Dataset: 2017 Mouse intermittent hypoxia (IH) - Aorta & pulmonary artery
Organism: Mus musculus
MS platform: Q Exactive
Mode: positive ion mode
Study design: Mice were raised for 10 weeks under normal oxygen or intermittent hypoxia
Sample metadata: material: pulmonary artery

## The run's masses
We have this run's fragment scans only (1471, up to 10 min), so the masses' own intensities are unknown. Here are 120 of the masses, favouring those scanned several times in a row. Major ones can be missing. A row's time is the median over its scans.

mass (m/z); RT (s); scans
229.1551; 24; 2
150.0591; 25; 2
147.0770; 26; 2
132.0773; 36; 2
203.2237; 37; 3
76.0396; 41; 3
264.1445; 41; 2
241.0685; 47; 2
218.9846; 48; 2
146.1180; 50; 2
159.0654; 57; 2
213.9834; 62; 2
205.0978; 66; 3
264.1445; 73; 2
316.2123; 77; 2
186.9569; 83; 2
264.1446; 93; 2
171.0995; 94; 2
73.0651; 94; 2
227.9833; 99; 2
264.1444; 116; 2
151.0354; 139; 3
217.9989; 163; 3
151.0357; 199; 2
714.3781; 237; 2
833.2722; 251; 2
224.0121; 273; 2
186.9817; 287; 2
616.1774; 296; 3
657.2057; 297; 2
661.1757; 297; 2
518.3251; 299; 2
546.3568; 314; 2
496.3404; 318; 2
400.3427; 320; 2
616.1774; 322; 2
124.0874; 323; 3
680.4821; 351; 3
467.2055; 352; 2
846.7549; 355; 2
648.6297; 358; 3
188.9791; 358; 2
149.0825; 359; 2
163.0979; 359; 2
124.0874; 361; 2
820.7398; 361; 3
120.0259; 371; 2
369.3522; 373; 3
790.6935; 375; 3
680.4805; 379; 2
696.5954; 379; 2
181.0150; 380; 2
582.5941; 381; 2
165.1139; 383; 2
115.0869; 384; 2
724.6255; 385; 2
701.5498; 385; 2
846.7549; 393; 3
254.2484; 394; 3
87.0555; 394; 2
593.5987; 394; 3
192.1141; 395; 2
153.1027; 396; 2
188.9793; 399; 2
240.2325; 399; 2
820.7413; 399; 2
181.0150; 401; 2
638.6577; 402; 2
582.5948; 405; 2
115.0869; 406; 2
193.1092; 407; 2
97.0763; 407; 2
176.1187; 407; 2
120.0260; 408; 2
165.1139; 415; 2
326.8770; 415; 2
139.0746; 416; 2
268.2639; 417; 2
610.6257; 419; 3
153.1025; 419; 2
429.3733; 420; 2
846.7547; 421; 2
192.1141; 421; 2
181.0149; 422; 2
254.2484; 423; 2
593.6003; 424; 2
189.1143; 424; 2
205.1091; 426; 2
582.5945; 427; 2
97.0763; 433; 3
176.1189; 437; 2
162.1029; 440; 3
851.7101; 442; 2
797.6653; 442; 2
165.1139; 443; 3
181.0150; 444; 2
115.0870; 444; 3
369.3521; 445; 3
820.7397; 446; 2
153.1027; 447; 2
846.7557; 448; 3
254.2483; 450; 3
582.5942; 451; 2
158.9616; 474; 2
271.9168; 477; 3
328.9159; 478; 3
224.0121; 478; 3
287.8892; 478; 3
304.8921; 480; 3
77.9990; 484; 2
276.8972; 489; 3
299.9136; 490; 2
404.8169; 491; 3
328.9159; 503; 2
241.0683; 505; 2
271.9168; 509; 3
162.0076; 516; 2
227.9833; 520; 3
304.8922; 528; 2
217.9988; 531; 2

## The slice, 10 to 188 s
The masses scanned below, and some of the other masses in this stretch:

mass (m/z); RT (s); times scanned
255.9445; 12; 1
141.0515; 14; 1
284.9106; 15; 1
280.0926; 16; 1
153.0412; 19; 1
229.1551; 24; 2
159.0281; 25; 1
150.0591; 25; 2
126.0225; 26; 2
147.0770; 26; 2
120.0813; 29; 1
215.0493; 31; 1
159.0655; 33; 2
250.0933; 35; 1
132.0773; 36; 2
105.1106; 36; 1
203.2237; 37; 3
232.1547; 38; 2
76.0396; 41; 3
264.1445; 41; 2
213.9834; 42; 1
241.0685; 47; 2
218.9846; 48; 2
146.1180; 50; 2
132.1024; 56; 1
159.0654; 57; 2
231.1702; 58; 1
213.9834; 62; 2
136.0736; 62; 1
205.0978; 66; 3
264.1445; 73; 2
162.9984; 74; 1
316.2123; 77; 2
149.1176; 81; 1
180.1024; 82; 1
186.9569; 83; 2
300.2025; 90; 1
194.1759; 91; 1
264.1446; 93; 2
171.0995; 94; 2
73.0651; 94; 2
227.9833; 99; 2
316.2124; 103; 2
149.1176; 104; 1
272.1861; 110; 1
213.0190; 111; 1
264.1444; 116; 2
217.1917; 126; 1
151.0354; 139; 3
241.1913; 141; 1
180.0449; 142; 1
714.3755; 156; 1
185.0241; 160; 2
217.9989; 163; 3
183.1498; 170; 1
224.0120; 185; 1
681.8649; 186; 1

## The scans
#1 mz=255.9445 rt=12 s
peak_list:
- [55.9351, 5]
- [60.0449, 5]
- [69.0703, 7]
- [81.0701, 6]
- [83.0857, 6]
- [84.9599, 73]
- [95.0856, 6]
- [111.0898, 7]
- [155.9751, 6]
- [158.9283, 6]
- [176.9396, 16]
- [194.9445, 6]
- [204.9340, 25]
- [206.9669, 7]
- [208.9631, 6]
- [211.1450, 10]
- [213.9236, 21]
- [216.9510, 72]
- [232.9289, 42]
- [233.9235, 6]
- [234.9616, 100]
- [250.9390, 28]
Likely inorganic or metal-containing ion.

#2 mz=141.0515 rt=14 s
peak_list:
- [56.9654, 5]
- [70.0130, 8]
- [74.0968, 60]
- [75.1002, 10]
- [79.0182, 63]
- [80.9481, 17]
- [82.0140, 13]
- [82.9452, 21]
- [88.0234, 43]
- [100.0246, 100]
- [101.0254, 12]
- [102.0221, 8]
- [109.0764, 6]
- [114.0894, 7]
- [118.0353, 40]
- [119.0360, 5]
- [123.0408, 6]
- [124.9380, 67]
No annotation.

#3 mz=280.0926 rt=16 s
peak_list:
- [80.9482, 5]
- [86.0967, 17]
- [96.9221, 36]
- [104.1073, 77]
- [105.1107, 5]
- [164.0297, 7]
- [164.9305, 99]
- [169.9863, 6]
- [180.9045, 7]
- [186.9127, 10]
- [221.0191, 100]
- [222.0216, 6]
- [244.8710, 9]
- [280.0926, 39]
Tentatively Glycero-3-phosphocholine, C[N+](C)(C)CCOP(=O)([O-])OCC(O)CO (C8H20NO6P, [M+Na]+). Another ion of the same compound would help confirm this.
Fragment ions: m/z 86.0967 C5H12N+ loss of C3H8NaO6P; m/z 104.1073 C5H14NO+ loss of C3H6NaO5P; m/z 221.0191 C5H11NaO6P+ loss of C3H9N; m/z 280.0926 C8H20NNaO6P+ precursor

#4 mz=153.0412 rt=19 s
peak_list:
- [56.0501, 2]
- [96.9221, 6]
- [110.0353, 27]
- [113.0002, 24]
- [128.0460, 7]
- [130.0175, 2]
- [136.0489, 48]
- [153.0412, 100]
Likely formula C5H4N4O2 ([M+H]+, ion C5H5N4O2+).

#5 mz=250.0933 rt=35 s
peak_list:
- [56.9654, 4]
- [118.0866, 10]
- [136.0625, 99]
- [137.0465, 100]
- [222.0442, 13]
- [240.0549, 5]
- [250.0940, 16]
By mass alone: 118.0866 C5H12NO2+.

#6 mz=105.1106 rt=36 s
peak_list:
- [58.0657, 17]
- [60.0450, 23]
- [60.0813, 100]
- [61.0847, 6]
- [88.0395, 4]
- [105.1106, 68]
Not annotated.

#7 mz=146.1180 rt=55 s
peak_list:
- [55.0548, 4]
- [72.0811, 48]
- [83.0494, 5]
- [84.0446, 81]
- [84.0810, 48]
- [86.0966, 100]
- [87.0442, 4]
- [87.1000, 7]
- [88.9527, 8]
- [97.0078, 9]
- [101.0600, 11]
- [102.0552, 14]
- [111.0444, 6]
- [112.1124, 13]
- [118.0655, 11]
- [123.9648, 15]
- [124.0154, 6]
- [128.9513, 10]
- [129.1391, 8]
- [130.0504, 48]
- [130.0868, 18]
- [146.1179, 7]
Composition C7H16NO2+; not identified further.
Fragment ions: m/z 55.0548 C4H7+ loss of C3H9NO2; m/z 72.0811 C4H10N+ loss of C3H6O2; m/z 83.0494 C5H7O+; m/z 84.0446 C4H6NO+; m/z 84.0810 C5H10N+ loss of C2H6O2; m/z 86.0966 C5H12N+ loss of C2H4O2; m/z 87.0442 C4H7O2+ loss of C3H9N; m/z 101.0600 C5H9O2+ loss of C2H7N; m/z 102.0552 C4H8NO2+ loss of C3H8; m/z 130.0868 C6H12NO2+ loss of CH4; m/z 146.1179 C7H16NO2+ precursor

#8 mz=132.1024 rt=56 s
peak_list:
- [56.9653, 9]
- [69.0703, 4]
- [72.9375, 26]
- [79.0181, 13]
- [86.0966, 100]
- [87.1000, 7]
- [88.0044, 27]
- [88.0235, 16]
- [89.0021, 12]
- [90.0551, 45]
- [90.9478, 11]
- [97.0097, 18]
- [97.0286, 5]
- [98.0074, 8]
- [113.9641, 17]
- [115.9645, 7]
Tentatively Leucine, CC(C)CC(N)C(=O)O or a related isomer (C6H13NO2, [M+H]+).
Fragment ions: m/z 69.0703 C5H9+ loss of CH5NO2; m/z 86.0966 C5H12N+ loss of CH2O2; m/z 90.0551 C3H8NO2+ loss of C3H6

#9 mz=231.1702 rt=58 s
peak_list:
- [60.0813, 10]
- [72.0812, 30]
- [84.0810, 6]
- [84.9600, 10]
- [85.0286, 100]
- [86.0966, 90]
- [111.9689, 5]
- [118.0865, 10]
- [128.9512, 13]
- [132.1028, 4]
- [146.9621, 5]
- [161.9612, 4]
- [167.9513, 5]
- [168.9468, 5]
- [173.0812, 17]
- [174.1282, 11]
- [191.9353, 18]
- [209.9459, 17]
Likely formula C11H22N2O3 ([M+H]+, ion C11H23N2O3+). Likely class: Carboxylic acids and derivatives.
Fragment ions: m/z 60.0813 C3H10N+ loss of C8H13NO3; m/z 72.0812 C4H10N+ loss of C7H13NO3; m/z 84.0810 C5H10N+ loss of C6H13NO3; m/z 85.0286 C4H5O2+ loss of C7H18N2O; m/z 86.0966 C5H12N+ loss of C6H11NO3; m/z 118.0865 C5H12NO2+ loss of C6H11NO; m/z 132.1028 C6H14NO2+ loss of C5H9NO
Structure candidates for C11H22N2O3 [M+H]+, most likely first: 21% Leucylvaline, CC(C)CC(N)C(=O)NC(C(=O)O)C(C)C; 79% none of these

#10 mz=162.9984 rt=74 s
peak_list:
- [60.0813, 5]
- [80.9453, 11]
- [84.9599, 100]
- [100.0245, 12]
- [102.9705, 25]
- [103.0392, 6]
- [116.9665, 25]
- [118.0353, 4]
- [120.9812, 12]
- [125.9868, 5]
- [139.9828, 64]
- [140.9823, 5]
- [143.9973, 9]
Likely inorganic or metal-containing ion.

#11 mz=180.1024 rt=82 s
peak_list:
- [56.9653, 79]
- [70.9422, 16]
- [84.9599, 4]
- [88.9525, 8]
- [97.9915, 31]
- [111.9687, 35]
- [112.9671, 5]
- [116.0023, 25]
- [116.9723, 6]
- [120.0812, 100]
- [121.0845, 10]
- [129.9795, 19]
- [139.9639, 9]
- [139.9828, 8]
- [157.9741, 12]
Best structure, with high confidence: Methyl l-phenylalaninate, COC(=O)C(N)Cc1ccccc1 (C10H13NO2, [M+H]+). Much of the strong signal is not assigned to this ion.

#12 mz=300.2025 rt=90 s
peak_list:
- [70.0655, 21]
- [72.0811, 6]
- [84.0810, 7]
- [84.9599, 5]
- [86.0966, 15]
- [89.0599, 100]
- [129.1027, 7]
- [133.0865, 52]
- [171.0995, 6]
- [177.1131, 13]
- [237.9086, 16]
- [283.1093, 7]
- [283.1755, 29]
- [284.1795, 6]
Composition C12H30NO7+; not identified further.
Fragment ions: m/z 89.0599 C4H9O2+; m/z 133.0865 C6H13O3+; m/z 283.1755 C12H27O7+ loss of NH3

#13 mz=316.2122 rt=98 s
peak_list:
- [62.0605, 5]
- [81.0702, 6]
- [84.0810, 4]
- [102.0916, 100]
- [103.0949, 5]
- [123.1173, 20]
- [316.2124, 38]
Likely formula C16H29NO5 ([M+H]+, ion C16H30NO5+).
Fragment ions: m/z 62.0605 C2H8NO+; m/z 81.0702 C6H9+; m/z 84.0810 C5H10N+; m/z 102.0916 C5H12NO+; m/z 123.1173 C9H15+ loss of C7H15NO5; m/z 316.2124 C16H30NO5+ precursor
Structure candidates for C16H29NO5 [M+H]+, most likely first: 11% COC(=O)CCC(=O)OCCN1C(C)(C)CC(O)CC1(C)C; 3% CC1(C)CC(OC(=O)CCCC(=O)O)CC(C)(C)N1CCO (in silico); 3% COC(=O)CCC(=O)OC1CC(C)(C)N(CCO)C(C)(C)C1 (in silico); 83% none of these

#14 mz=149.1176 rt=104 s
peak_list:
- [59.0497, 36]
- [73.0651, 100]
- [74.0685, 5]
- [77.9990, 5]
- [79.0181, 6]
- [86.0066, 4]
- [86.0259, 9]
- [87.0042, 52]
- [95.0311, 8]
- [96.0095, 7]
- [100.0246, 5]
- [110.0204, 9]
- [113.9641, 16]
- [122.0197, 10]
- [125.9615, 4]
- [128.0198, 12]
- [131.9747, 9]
Likely formula C7H16O3 ([M+H]+, ion C7H17O3+).
Fragment ions: m/z 59.0497 C3H7O+ loss of C4H10O2; m/z 73.0651 C4H9O+ loss of C3H8O2
Structure candidates for C7H16O3 [M+H]+, most likely first: 13% 1-(1-methoxypropan-2-yloxy)propan-2-ol, COCC(C)OCC(C)O; 5% 2-(2-methoxypropoxy)propan-1-ol, COC(C)COC(C)CO; 82% none of these

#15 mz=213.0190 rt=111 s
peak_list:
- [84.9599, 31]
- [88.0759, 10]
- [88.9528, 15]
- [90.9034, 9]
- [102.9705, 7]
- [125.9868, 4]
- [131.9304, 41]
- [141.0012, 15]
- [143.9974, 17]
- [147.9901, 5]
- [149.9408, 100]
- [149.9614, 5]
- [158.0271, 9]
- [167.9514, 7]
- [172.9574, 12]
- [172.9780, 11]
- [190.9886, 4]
Likely inorganic or metal-containing ion.

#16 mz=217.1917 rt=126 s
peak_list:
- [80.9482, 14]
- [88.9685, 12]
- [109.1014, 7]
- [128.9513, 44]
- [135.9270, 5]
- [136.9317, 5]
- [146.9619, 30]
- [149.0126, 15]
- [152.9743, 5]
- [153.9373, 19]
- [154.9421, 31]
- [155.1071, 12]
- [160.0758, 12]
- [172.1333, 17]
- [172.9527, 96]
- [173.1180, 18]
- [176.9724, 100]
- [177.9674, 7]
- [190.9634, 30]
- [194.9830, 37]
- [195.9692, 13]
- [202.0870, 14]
Losses from the precursor: C2H7N to 172.1333. By mass alone: 109.1014 C8H13+.

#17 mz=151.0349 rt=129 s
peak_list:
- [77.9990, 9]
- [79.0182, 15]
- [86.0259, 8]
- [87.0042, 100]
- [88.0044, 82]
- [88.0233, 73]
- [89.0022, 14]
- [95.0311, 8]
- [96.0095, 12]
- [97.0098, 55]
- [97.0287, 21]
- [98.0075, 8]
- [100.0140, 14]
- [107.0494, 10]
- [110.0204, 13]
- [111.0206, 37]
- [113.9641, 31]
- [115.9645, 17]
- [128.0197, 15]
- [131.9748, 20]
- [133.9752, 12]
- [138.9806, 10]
By mass alone: 97.0287 C5H5O2+.

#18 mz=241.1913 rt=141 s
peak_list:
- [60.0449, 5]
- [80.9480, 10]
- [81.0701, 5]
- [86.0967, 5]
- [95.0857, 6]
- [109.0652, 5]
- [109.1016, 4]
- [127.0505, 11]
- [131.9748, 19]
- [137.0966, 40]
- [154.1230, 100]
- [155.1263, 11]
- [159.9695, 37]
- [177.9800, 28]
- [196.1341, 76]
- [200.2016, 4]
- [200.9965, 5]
Tentative composition C13H25N2O2+.
Fragment ions: m/z 60.0449 C2H6NO+ loss of C11H19NO; m/z 81.0701 C6H9+ loss of C7H16N2O2; m/z 86.0967 C5H12N+ loss of C8H13NO2; m/z 95.0857 C7H11+ loss of C6H14N2O2; m/z 109.0652 C7H9O+ loss of C6H16N2O; m/z 109.1016 C8H13+ loss of C5H12N2O2; m/z 127.0505 C5H7N2O2+ loss of C8H18; m/z 137.0966 C9H13O+ loss of C4H12N2O; m/z 154.1230 C9H16NO+ loss of C4H9NO; m/z 196.1341 C11H18NO2+ loss of C2H7N

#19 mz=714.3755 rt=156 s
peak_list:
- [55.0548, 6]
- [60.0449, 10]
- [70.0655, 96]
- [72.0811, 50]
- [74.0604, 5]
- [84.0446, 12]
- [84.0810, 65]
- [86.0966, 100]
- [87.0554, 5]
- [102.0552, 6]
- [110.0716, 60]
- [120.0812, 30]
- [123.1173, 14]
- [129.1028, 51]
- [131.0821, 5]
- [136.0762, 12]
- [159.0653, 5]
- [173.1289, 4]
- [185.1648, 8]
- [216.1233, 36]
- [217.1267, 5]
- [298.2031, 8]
By mass alone: 136.0762 C8H10NO+, 129.1028 C6H13N2O+, 123.1173 C9H15+, 120.0812 C8H10N+, 110.0716 C5H8N3+, 102.0552 C4H8NO2+, 87.0554 C3H7N2O+, 86.0966 C5H12N+, 84.0810 C5H10N+, 84.0446 C4H6NO+, 74.0604 C3H8NO+, 72.0811 C4H10N+, 70.0655 C4H8N+, 60.0449 C2H6NO+, 55.0548 C4H7+. Candidate ion formulas, none certain: C41H52N3O8+, score 0.09.

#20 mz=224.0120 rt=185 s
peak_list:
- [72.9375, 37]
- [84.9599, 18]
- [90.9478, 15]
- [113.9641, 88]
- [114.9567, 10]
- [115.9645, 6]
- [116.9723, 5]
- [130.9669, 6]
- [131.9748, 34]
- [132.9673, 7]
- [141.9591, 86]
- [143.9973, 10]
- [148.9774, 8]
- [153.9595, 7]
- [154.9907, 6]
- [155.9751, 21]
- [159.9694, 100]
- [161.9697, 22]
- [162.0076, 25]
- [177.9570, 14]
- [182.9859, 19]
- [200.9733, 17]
Likely inorganic or metal-containing ion.

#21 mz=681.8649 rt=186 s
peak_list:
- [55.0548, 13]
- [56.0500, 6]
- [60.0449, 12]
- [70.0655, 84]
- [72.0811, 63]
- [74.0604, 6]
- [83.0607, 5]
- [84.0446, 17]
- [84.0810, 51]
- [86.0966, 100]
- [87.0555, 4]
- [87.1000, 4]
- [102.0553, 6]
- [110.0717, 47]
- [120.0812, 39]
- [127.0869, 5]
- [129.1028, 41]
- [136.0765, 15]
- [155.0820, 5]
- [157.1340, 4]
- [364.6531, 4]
By mass alone: 136.0765 C8H10NO+, 129.1028 C6H13N2O+, 120.0812 C8H10N+, 110.0717 C5H8N3+, 102.0553 C4H8NO2+, 86.0966 C5H12N+, 84.0810 C5H10N+, 84.0446 C4H6NO+, 74.0604 C3H8NO+, 72.0811 C4H10N+, 70.0655 C4H8N+, 60.0449 C2H6NO+, 56.0500 C3H6N+, 55.0548 C4H7+.

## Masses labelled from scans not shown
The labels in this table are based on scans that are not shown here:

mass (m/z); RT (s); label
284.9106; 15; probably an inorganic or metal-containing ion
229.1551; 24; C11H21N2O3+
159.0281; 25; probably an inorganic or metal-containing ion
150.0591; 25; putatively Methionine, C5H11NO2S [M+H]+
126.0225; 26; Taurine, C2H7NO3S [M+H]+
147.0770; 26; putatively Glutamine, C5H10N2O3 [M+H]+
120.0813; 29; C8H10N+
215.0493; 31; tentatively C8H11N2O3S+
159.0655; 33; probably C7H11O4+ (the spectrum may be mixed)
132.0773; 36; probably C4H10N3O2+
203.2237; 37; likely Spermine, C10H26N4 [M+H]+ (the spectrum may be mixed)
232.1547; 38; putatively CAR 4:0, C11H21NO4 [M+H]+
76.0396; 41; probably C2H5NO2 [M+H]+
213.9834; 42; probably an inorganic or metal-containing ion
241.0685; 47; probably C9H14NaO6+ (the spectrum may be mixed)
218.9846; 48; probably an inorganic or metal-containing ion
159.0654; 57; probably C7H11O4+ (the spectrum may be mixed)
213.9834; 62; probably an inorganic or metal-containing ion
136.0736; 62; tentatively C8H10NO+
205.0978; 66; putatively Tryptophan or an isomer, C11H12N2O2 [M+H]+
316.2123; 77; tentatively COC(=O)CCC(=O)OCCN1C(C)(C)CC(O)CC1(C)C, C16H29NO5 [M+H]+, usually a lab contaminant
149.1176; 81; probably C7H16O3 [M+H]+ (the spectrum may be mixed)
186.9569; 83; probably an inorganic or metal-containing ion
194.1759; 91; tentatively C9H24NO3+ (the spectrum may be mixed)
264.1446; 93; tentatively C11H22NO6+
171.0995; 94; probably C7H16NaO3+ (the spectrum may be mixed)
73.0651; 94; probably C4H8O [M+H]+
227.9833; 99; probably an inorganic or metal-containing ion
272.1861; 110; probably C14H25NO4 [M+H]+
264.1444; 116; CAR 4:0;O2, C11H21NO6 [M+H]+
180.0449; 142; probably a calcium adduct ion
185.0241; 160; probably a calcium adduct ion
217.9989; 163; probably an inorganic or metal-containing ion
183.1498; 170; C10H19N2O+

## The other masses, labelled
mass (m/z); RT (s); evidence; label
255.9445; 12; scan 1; probably an inorganic or metal-containing ion
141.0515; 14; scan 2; unknown
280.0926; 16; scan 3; tentatively Glycero-3-phosphocholine, C8H20NO6P [M+Na]+
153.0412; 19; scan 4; probably C5H4N4O2 [M+H]+
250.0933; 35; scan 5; unknown
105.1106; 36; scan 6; unknown
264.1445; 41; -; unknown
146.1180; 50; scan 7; C7H16NO2+
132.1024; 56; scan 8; tentatively Leucine or an isomer, C6H13NO2 [M+H]+
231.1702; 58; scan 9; probably C11H22N2O3 [M+H]+
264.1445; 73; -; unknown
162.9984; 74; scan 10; probably an inorganic or metal-containing ion
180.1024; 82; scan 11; likely Methyl l-phenylalaninate, C10H13NO2 [M+H]+ (the spectrum may be mixed)
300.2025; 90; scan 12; C12H30NO7+
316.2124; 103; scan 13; probably C16H29NO5 [M+H]+
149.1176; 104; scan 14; probably C7H16O3 [M+H]+
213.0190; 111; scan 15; probably an inorganic or metal-containing ion
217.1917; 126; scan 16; unknown
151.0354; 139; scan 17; unknown
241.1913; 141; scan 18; tentatively C13H25N2O2+
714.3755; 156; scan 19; unknown
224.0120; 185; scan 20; probably an inorganic or metal-containing ion
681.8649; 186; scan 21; unknown